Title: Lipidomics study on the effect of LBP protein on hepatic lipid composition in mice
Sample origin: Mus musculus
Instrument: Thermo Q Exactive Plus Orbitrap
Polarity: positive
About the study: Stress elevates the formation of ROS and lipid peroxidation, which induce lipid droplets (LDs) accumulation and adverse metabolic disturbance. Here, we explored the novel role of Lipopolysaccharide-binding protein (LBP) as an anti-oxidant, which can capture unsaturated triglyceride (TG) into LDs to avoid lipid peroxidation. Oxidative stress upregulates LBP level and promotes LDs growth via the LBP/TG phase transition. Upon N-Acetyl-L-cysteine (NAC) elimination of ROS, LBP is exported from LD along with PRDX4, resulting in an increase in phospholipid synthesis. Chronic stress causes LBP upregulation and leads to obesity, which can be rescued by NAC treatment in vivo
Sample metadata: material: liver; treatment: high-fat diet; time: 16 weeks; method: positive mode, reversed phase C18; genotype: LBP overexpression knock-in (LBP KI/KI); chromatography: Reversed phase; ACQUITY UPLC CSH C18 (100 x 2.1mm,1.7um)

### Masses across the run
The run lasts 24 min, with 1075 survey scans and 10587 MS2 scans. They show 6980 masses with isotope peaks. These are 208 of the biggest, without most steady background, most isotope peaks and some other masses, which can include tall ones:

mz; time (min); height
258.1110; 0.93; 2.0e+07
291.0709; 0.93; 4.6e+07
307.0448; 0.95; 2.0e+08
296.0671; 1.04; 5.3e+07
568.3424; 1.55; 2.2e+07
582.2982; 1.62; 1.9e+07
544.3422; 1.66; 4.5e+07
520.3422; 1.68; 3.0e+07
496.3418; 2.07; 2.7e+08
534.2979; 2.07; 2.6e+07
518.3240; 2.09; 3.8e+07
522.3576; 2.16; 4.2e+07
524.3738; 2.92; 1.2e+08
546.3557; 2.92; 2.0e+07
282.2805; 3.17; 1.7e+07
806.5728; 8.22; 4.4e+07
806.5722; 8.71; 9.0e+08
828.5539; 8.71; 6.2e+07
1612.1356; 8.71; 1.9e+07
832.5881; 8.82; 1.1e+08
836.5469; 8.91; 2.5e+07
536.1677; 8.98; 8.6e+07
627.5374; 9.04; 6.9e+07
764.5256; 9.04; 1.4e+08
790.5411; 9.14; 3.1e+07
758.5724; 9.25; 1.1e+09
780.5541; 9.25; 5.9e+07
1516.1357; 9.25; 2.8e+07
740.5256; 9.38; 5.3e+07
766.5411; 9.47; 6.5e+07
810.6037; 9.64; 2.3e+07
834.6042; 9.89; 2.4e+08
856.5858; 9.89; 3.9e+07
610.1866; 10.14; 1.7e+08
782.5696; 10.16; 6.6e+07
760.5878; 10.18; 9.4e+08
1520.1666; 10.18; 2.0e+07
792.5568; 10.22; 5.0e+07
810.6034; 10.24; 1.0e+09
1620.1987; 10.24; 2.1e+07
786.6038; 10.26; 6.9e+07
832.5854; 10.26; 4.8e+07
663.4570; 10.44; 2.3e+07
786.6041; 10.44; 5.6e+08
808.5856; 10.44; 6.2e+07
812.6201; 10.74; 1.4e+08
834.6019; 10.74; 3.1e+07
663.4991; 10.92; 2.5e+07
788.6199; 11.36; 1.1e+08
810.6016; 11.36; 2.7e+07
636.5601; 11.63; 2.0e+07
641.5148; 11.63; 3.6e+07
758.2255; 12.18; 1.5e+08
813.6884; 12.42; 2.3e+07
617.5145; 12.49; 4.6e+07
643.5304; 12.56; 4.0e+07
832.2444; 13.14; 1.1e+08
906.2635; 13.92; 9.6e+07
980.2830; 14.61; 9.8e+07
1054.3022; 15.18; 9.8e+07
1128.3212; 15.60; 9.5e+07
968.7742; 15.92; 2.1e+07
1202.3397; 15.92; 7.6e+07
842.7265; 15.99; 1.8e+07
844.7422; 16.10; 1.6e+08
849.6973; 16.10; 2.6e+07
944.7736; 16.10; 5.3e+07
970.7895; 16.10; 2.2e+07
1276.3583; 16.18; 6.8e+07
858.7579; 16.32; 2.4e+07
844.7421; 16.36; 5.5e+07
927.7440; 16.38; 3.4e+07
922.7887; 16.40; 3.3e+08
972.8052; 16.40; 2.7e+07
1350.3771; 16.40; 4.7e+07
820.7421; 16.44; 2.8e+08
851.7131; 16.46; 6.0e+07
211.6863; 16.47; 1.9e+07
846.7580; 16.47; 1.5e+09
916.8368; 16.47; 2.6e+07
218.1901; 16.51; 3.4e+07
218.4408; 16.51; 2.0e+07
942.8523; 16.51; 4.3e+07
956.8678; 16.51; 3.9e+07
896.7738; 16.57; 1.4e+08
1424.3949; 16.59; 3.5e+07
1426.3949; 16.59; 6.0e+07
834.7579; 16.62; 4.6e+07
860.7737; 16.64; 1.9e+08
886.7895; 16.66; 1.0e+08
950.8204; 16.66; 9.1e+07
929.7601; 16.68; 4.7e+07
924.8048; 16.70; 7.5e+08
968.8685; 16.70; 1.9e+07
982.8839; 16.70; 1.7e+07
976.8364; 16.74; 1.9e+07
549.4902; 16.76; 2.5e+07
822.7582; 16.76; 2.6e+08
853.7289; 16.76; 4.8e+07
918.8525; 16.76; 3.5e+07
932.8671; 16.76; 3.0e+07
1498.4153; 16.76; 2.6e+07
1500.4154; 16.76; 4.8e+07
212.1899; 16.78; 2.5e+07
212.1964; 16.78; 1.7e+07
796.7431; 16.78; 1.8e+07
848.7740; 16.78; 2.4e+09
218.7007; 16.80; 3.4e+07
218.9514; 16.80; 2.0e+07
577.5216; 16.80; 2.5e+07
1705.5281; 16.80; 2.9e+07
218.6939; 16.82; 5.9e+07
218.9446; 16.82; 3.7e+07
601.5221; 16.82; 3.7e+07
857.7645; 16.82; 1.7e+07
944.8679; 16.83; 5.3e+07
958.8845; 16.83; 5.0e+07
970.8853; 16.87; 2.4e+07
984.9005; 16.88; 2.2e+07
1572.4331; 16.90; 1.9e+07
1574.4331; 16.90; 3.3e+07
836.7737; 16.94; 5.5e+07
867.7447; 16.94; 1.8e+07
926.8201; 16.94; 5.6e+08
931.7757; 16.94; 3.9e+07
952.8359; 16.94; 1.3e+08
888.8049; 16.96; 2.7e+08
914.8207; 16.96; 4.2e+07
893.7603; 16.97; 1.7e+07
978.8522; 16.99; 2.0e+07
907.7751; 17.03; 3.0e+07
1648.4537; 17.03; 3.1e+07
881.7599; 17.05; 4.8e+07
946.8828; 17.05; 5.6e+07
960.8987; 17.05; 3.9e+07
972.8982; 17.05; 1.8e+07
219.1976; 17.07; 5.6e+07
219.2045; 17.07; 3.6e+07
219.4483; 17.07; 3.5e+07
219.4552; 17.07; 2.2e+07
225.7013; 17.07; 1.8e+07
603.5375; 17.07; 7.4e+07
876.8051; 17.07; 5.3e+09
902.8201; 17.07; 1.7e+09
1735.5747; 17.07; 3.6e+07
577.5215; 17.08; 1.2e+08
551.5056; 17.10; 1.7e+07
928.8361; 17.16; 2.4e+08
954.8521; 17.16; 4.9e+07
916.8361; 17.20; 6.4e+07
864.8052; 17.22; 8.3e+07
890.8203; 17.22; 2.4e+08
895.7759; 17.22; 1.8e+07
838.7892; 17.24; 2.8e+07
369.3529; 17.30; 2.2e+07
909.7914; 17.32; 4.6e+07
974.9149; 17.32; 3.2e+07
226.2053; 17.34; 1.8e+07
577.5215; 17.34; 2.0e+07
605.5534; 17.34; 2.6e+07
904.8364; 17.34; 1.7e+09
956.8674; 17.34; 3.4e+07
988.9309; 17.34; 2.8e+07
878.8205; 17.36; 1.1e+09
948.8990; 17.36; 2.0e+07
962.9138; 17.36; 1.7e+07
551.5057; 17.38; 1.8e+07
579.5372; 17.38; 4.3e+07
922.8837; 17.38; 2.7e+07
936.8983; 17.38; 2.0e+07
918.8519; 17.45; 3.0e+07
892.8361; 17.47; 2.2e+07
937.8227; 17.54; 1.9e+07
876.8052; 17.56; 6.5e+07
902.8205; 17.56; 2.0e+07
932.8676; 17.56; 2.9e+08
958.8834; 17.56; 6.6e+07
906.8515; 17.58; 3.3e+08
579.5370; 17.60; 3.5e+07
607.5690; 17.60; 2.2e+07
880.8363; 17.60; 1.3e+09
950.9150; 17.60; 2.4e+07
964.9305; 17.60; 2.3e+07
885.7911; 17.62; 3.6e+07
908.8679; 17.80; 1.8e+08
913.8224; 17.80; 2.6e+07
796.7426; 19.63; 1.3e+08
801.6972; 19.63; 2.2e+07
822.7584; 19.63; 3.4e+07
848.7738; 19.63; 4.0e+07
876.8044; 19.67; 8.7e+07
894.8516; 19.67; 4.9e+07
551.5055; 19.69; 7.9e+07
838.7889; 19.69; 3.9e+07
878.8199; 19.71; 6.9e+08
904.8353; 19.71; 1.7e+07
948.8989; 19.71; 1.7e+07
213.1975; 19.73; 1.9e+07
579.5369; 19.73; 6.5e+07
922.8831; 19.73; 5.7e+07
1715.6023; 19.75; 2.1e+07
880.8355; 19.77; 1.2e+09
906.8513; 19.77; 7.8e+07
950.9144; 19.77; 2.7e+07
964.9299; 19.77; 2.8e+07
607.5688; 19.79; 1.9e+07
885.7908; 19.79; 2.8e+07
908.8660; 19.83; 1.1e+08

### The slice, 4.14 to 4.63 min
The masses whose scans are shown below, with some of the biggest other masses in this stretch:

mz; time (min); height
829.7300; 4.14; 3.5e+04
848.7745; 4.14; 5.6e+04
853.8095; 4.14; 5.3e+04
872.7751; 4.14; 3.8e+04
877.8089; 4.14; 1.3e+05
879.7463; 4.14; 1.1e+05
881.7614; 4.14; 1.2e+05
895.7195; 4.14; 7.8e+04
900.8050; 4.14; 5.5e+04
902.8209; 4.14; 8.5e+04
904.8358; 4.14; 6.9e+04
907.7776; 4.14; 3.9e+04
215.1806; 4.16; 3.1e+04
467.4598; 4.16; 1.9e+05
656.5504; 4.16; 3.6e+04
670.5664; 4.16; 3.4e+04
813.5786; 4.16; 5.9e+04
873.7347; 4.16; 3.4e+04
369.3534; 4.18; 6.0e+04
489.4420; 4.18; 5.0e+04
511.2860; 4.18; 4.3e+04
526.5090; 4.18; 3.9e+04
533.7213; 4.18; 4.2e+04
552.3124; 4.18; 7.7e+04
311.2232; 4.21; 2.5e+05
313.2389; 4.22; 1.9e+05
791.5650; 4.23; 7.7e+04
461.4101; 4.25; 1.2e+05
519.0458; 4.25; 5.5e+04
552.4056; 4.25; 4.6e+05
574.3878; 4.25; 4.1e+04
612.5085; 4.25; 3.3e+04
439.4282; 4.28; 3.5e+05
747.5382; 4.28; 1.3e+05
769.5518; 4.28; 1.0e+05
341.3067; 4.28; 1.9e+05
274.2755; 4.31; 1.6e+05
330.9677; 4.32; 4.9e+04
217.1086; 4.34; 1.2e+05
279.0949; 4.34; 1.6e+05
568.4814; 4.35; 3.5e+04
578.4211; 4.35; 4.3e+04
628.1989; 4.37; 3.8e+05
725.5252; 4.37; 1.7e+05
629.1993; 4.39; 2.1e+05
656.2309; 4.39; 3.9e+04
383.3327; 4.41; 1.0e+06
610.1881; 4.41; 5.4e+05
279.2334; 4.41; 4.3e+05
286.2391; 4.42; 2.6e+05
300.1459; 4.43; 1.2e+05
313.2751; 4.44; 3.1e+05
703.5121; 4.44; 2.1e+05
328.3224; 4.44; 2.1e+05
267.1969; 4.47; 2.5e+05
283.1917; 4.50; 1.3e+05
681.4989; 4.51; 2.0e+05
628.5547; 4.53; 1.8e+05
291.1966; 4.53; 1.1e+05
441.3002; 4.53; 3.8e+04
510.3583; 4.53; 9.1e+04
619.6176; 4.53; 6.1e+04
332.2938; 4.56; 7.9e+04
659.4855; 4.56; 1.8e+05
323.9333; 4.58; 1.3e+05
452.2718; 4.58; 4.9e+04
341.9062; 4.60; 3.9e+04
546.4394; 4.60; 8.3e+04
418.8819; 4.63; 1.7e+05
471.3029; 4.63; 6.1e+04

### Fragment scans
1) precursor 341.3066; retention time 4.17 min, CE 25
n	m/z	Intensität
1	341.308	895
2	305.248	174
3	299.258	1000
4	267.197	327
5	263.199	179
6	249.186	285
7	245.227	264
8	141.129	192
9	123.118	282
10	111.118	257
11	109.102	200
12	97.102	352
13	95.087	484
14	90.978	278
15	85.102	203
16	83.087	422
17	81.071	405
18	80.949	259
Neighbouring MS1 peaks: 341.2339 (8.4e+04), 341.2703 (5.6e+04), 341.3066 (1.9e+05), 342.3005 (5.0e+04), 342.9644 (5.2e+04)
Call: C21H41O3+; most likely C21H40O3 as [M+H]+. No structure assigned.

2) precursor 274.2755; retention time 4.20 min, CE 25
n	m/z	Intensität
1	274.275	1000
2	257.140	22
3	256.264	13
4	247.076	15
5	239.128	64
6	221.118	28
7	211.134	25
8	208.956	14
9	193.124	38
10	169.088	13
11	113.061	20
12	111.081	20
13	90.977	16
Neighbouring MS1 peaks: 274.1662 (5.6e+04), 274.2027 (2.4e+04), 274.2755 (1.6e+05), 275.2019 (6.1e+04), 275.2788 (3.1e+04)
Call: Ion formula probably C16H36NO2+.

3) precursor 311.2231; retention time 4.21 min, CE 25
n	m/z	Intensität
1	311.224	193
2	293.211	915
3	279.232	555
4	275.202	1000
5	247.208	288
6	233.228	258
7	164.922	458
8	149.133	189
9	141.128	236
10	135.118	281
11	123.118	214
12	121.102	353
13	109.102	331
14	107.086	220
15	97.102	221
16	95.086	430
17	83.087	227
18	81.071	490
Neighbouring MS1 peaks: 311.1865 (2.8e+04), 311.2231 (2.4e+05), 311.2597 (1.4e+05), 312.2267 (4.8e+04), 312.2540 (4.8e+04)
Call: Composition C18H31O4+; not identified further.
Fragment ions: 311.224 precursor; 247.208 C17H27O+ (loss of CH2O2 + H2O); 233.228 C17H29+ (loss of CH2O4); 149.133 C11H17+; 141.128 C9H17O+; 135.118 C10H15+; 123.118 C9H15+; 121.102 C9H13+; 109.102 C8H13+; 107.086 C8H11+; 97.102 C7H13+; 95.086 C7H11+; 83.087 C6H11+; 81.071 C6H9+

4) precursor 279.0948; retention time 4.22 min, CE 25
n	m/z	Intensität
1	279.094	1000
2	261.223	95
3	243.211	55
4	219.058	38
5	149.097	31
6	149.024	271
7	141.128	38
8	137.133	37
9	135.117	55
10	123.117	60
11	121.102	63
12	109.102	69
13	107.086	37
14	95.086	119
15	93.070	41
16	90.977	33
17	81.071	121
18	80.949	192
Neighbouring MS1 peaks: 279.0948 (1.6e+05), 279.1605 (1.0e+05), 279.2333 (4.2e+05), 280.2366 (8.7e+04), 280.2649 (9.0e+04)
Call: Ion formula probably C18H16OP+. A better scan would help confirm this. The spectrum may be mixed.

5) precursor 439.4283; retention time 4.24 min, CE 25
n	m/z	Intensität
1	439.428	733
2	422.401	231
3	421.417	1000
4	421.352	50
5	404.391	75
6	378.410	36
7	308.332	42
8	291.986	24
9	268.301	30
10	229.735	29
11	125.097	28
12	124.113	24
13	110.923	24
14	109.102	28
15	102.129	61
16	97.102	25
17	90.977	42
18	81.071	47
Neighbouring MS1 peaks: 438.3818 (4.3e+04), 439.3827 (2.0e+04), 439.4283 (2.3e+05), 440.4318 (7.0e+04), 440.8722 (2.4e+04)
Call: Composition C27H55N2O2+; not identified further.
Fragment ions: 439.428 precursor; 422.401 C27H52NO2+ (loss of NH3); 421.417 C27H53N2O+ (loss of H2O); 404.391 C27H50NO+ (loss of H2O + NH3); 102.129 C6H16N+; 81.071 C6H9+

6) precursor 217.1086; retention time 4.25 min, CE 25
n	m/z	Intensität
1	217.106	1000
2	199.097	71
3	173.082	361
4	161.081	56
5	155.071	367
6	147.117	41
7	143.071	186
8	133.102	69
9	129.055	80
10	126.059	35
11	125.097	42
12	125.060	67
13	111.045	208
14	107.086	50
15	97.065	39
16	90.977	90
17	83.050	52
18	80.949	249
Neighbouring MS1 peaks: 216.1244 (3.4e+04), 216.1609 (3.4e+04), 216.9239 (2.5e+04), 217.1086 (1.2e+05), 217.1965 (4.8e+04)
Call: Small ions: 155.071 C8H11O3+, 125.097 C8H13O+, 111.045 C6H7O2+, 107.086 C8H11+, 83.050 C5H7O+.

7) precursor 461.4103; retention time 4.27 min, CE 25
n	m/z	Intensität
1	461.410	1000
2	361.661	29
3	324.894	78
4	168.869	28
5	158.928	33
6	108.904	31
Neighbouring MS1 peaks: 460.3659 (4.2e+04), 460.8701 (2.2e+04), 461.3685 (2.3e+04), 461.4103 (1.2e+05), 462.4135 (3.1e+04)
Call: Composition C27H54N2NaO2+; not identified further. Another ion of the same compound would help confirm this.

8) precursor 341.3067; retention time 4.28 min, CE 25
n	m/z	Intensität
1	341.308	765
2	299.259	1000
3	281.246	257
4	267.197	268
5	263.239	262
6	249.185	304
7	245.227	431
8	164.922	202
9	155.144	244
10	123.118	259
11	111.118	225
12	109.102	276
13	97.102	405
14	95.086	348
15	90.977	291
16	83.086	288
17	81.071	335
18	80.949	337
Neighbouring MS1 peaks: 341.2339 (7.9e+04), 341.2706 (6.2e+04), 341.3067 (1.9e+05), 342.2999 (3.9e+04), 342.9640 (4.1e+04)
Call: Ion formula probably C21H41O3+. The spectrum may be mixed.
Fragment ions: 341.308 precursor; 263.239 C18H31O+; 155.144 C10H19O+; 123.118 C9H15+; 111.118 C8H15+; 109.102 C8H13+; 97.102 C7H13+; 95.086 C7H11+; 83.086 C6H11+; 81.071 C6H9+
Possible structures for C21H40O3 [M+H]+ (probability): propyl 8-(3-octyloxiran-2-yl)octanoate, CCCCCCCCC1OC1CCCCCCCC(=O)OCCC (9%); propan-2-yl 8-(3-octyloxiran-2-yl)octanoate, CCCCCCCCC1OC1CCCCCCCC(=O)OC(C)C (5%); none of these (86%)

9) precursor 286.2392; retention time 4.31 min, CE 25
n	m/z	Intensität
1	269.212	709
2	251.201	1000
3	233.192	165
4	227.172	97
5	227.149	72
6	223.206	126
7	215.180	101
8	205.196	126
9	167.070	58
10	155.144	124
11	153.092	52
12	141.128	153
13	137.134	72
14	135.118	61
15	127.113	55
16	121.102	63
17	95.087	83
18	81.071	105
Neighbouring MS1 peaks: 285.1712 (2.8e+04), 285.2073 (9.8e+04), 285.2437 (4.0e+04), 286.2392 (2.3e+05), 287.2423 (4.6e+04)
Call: C16H32NO3+; most likely C16H28O3 as [M+NH4]+. No structure assigned.
Fragment ions: 269.212 C16H29O3+ (loss of NH3); 233.192 C16H25O+ (loss of 2 H2O + NH3); 223.206 C15H27O+ (loss of CH5NO2); 155.144 C10H19O+; 153.092 C9H13O2+; 141.128 C9H17O+; 137.134 C10H17+; 135.118 C10H15+; 127.113 C8H15O+; 121.102 C9H13+; 95.087 C7H11+; 81.071 C6H9+

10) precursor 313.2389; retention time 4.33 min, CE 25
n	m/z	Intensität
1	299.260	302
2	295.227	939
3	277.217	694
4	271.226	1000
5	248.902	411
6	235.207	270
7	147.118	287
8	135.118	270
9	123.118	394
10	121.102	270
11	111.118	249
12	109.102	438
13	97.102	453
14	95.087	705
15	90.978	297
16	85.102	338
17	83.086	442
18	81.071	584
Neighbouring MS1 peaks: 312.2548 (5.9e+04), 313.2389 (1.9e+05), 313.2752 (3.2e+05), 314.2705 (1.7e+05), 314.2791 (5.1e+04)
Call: Ion formula probably C18H33O4+. The spectrum may be mixed.
Fragment ions: 235.207 C16H27O+ (loss of C2H6O3); 147.118 C11H15+; 135.118 C10H15+; 123.118 C9H15+; 121.102 C9H13+; 111.118 C8H15+; 109.102 C8H13+; 97.102 C7H13+; 95.087 C7H11+; 85.102 C6H13+; 83.086 C6H11+; 81.071 C6H9+

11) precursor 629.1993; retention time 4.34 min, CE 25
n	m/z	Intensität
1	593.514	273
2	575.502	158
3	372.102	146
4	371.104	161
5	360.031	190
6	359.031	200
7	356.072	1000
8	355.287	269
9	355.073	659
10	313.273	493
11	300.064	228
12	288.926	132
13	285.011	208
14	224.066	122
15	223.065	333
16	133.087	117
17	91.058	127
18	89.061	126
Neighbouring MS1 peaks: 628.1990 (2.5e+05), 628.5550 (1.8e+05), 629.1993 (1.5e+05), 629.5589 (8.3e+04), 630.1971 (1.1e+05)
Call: Small ions: 133.087 C6H13O3+, 89.061 C4H9O2+.

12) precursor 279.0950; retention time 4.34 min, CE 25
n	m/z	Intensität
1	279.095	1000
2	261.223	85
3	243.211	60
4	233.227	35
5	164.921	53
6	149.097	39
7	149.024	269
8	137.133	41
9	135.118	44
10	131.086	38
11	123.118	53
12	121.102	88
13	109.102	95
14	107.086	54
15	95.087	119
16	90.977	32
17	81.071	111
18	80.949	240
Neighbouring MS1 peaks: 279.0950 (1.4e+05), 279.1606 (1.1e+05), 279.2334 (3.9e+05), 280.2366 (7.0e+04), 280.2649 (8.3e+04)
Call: Ion formula probably C18H16OP+. A better scan would help confirm this. The spectrum may be mixed.

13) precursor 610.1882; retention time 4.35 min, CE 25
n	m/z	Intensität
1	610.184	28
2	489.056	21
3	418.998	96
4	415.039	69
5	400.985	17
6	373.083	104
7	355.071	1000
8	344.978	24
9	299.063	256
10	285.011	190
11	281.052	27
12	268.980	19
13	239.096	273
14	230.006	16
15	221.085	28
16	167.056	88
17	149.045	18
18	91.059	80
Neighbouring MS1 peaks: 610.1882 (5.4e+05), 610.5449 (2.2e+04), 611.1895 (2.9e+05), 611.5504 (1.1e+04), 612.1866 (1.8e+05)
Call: Reads as siloxane background ion.

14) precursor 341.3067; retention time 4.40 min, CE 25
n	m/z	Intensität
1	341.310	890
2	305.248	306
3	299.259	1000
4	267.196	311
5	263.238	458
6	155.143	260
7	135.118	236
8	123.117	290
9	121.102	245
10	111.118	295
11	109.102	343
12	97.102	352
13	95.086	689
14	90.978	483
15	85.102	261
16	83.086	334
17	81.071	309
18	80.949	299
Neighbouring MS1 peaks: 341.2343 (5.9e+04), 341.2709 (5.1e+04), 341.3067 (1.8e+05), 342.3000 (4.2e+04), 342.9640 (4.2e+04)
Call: Small ions: 135.118 C10H15+, 123.117 C9H15+, 121.102 C9H13+, 111.118 C8H15+, 109.102 C8H13+, 97.102 C7H13+, 95.086 C7H11+, 85.102 C6H13+, 83.086 C6H11+, 81.071 C6H9+.

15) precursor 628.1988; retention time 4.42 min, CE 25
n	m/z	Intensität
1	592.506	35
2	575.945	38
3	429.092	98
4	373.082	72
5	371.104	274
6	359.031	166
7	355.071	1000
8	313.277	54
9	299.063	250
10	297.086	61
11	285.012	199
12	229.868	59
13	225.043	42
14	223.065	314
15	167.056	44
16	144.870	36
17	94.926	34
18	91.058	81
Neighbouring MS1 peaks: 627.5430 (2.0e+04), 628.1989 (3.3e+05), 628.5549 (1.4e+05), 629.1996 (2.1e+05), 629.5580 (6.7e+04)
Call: Reads as siloxane background ion.

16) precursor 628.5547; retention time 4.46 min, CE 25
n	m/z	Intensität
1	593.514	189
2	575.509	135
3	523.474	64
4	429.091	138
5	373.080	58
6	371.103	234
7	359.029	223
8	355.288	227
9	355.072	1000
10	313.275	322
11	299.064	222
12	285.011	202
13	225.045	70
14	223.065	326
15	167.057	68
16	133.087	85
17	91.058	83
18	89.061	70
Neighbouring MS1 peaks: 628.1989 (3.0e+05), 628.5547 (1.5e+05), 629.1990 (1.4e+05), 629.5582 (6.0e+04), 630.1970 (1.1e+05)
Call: Reads as siloxane background ion. The spectrum may be mixed.

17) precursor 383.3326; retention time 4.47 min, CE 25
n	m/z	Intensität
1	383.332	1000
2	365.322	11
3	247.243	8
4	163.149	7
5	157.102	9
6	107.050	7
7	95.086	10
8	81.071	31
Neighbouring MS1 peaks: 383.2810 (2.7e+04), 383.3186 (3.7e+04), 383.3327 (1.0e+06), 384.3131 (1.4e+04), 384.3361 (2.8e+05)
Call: Tentatively 3,5-cholestadien-7-one, CC(C)CCCC(C)C1CCC2C3C(=O)C=C4C=CCCC4(C)C3CCC12C (C27H42O, [M+H]+). Class: Steroids and steroid derivatives.
Fragment ions: 383.332 precursor; 163.149 C12H19+; 157.102 C12H13+; 107.050 C7H7O+; 95.086 C7H11+; 81.071 C6H9+
Possible structures (probability): 3,5-cholestadien-7-one, CC(C)CCCC(C)C1CCC2C3C(=O)C=C4C=CCCC4(C)C3CCC12C as [M+H]+ (51%); CC(C)CCCC(C)C1CCC2C3=CC=C4CC(=O)CCC4(C)C3CCC21C as [M+H]+ (13%); 7-Oxocholesterol, CC(C)CCCC(C)C1CCC2C3C(=O)C=C4CC(O)CCC4(C)C3CCC12C as [M+H-H2O]+ (4%); CC(C)CCCC(C)C1CCC2C3C(C=O)=C4C=CCCC4(C)C3CCC12C as [M+H]+ (4%); none of these (28%)

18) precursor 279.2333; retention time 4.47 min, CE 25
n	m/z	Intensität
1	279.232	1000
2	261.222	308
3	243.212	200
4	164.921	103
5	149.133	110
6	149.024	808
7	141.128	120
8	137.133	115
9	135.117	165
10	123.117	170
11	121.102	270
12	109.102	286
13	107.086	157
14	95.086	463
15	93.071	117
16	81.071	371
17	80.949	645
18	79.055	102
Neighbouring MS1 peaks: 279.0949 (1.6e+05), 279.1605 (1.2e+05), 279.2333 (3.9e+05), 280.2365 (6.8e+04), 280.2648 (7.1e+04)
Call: Composition C18H31O2+; not identified further. The spectrum may be mixed.
Fragment ions: 279.232 precursor; 243.212 C18H27+ (loss of 2 H2O); 149.133 C11H17+; 141.128 C9H17O+; 137.133 C10H17+; 135.117 C10H15+; 123.117 C9H15+; 121.102 C9H13+; 109.102 C8H13+; 107.086 C8H11+; 95.086 C7H11+; 93.071 C7H9+; 81.071 C6H9+; 79.055 C6H7+

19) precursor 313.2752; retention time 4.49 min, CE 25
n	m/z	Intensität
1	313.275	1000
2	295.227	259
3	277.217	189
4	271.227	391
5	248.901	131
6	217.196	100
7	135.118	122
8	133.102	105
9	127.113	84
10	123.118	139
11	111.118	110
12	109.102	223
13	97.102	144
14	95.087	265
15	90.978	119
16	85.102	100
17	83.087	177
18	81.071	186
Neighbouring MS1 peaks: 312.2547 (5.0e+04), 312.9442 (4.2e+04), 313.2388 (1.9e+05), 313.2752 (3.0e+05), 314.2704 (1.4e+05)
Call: Composition C19H37O3+; not identified further. May be an in-source fragment. The spectrum may be mixed.
Fragment ions: 313.275 precursor; 217.196 C16H25+; 135.118 C10H15+; 133.102 C10H13+; 127.113 C8H15O+; 123.118 C9H15+; 111.118 C8H15+; 109.102 C8H13+; 97.102 C7H13+; 95.087 C7H11+; 85.102 C6H13+; 83.087 C6H11+; 81.071 C6H9+

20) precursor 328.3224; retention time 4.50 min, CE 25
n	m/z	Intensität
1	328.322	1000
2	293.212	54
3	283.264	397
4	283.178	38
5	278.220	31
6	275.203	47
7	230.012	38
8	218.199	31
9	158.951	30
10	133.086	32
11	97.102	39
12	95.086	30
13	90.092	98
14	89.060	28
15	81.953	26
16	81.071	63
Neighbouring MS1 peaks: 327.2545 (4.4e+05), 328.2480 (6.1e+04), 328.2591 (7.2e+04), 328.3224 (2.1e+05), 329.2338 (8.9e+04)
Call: Composition C20H42NO2+; not identified further. Another ion of the same compound would help confirm this.

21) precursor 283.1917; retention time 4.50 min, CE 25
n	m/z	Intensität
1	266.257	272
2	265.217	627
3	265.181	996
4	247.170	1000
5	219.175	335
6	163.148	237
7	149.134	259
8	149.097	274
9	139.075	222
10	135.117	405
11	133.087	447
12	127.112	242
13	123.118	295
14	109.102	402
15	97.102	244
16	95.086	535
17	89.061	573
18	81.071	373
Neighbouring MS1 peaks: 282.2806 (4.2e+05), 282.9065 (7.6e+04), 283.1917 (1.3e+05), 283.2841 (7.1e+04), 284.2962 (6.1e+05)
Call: Composition C16H27O4+; not identified further. The spectrum may be mixed.
Fragment ions: 219.175 C15H23O+ (loss of CH2O2 + H2O); 149.134 C11H17+; 149.097 C10H13O+; 135.117 C10H15+; 127.112 C8H15O+; 123.118 C9H15+; 109.102 C8H13+; 97.102 C7H13+; 95.086 C7H11+; 81.071 C6H9+

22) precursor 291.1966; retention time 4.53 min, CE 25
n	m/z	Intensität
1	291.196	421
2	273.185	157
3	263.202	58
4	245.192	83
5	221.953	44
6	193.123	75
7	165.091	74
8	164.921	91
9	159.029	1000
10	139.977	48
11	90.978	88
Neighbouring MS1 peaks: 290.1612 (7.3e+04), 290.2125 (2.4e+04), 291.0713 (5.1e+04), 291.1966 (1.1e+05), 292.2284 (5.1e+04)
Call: Ion formula probably C18H27O3+. The call may need more than this one scan. Some main peaks are unassigned, so the spectrum may be mixed.

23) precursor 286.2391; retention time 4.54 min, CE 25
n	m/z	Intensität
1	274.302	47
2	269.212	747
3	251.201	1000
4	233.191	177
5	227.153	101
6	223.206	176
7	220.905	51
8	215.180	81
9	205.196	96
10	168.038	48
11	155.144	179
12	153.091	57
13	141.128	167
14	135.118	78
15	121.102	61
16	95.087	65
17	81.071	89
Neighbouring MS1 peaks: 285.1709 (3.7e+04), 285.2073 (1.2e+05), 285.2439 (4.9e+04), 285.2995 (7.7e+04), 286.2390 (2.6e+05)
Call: C16H32NO3+; most likely C16H28O3 as [M+NH4]+. No structure assigned.

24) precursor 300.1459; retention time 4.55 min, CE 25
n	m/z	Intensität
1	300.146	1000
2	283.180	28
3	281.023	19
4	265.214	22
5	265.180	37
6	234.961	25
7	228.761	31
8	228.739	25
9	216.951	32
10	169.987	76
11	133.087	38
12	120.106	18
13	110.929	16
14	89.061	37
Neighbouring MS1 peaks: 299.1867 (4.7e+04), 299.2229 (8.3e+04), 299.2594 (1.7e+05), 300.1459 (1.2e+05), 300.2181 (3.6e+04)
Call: Ion formula probably C14H22NO6+. The call may need more than this one scan. The spectrum may be mixed.

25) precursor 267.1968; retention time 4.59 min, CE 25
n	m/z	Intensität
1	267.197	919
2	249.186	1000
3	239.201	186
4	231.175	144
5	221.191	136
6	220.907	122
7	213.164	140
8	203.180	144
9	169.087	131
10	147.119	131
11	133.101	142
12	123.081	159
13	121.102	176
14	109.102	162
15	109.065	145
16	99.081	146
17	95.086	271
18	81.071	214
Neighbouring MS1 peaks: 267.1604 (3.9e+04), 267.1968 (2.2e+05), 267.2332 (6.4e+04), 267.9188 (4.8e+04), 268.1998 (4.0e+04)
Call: Composition C16H27O3+; not identified further.
Fragment ions: 267.197 precursor; 169.087 C9H13O3+ (loss of C7H14); 147.119 C11H15+; 133.101 C10H13+; 123.081 C8H11O+; 121.102 C9H13+; 109.102 C8H13+; 109.065 C7H9O+; 99.081 C6H11O+; 95.086 C7H11+; 81.071 C6H9+

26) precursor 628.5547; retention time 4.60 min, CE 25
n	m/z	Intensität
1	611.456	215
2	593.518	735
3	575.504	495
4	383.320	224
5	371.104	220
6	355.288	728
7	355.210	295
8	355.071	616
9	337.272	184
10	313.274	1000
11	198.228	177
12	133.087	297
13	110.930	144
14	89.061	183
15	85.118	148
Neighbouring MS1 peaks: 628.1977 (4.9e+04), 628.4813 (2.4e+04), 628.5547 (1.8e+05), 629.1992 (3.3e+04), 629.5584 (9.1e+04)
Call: Composition C37H74NO6+; not identified further. A better scan would help confirm this.

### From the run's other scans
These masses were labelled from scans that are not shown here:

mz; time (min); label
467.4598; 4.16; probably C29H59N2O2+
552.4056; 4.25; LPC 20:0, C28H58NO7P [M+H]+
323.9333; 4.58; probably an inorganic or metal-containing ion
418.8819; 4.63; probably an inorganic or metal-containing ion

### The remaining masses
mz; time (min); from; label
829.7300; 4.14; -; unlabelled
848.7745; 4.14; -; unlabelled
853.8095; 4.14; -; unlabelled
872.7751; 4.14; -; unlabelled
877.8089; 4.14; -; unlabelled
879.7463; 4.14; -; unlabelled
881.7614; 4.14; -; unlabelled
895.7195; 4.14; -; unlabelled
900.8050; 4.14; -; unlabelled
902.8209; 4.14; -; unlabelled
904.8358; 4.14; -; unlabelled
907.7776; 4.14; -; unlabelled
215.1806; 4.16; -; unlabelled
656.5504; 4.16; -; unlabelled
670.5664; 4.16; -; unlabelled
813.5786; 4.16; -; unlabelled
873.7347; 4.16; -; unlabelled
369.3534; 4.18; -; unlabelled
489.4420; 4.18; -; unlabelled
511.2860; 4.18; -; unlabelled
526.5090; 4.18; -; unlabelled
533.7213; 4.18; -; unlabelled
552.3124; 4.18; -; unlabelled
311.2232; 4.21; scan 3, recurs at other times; C18H31O4+ (perhaps background, or a peak's tail)
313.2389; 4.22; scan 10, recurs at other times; tentatively C18H33O4+ (the spectrum may be mixed) (perhaps background, or a peak's tail)
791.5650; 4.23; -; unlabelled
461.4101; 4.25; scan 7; probably C27H54N2NaO2+
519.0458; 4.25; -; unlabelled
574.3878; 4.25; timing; probably [M+Na]+ of the molecule that gives 552.4056 (LPC 20:0)
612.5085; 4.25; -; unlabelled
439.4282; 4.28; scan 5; C27H55N2O2+
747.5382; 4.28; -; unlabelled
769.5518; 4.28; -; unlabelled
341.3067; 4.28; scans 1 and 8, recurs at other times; probably C21H40O3 [M+H]+ (perhaps background, or a peak's tail)
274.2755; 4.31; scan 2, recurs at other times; tentatively C16H36NO2+ (perhaps background, or a peak's tail)
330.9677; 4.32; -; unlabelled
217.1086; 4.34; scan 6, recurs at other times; unlabelled (perhaps background, or a peak's tail)
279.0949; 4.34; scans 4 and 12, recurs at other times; tentatively C18H16OP+ (the spectrum may be mixed) (perhaps background, or a peak's tail)
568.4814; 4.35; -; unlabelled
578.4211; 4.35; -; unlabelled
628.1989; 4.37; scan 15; probably a siloxane background ion
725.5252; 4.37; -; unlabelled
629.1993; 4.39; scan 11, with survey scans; probably an isotope peak of 628.1989
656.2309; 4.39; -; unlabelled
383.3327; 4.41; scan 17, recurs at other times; tentatively 3,5-cholestadien-7-one, C27H42O [M+H]+ (perhaps background, or a peak's tail)
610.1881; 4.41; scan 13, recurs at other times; probably a siloxane background ion (perhaps background, or a peak's tail)
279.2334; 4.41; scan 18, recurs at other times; C18H31O2+ (the spectrum may be mixed) (perhaps background, or a peak's tail)
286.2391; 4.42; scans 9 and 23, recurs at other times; probably C16H28O3 [M+NH4]+ (perhaps background, or a peak's tail)
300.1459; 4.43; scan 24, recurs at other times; tentatively C14H22NO6+ (the spectrum may be mixed) (perhaps background, or a peak's tail)
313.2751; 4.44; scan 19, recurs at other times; C19H37O3+ (the spectrum may be mixed) (perhaps background, or a peak's tail)
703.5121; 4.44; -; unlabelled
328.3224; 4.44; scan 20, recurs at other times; probably C20H42NO2+ (perhaps background, or a peak's tail)
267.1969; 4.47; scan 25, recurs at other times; C16H27O3+ (perhaps background, or a peak's tail)
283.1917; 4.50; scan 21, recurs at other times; C16H27O4+ (the spectrum may be mixed) (perhaps background, or a peak's tail)
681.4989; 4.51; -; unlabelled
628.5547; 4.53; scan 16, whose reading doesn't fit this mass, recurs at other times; unlabelled (perhaps background, or a peak's tail)
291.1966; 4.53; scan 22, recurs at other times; tentatively C18H27O3+ (the spectrum may be mixed) (perhaps background, or a peak's tail)
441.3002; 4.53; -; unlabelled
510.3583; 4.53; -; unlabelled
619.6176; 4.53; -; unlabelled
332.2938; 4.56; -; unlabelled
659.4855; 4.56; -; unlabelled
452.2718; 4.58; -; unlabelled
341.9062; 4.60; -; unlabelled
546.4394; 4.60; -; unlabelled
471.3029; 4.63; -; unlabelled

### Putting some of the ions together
- At 4.25 min, 2 masses probably come from one molecule, LPC 20:0 (C28H58NO7P): 552.4056 [M+H]+ and 574.3878 [M+Na]+.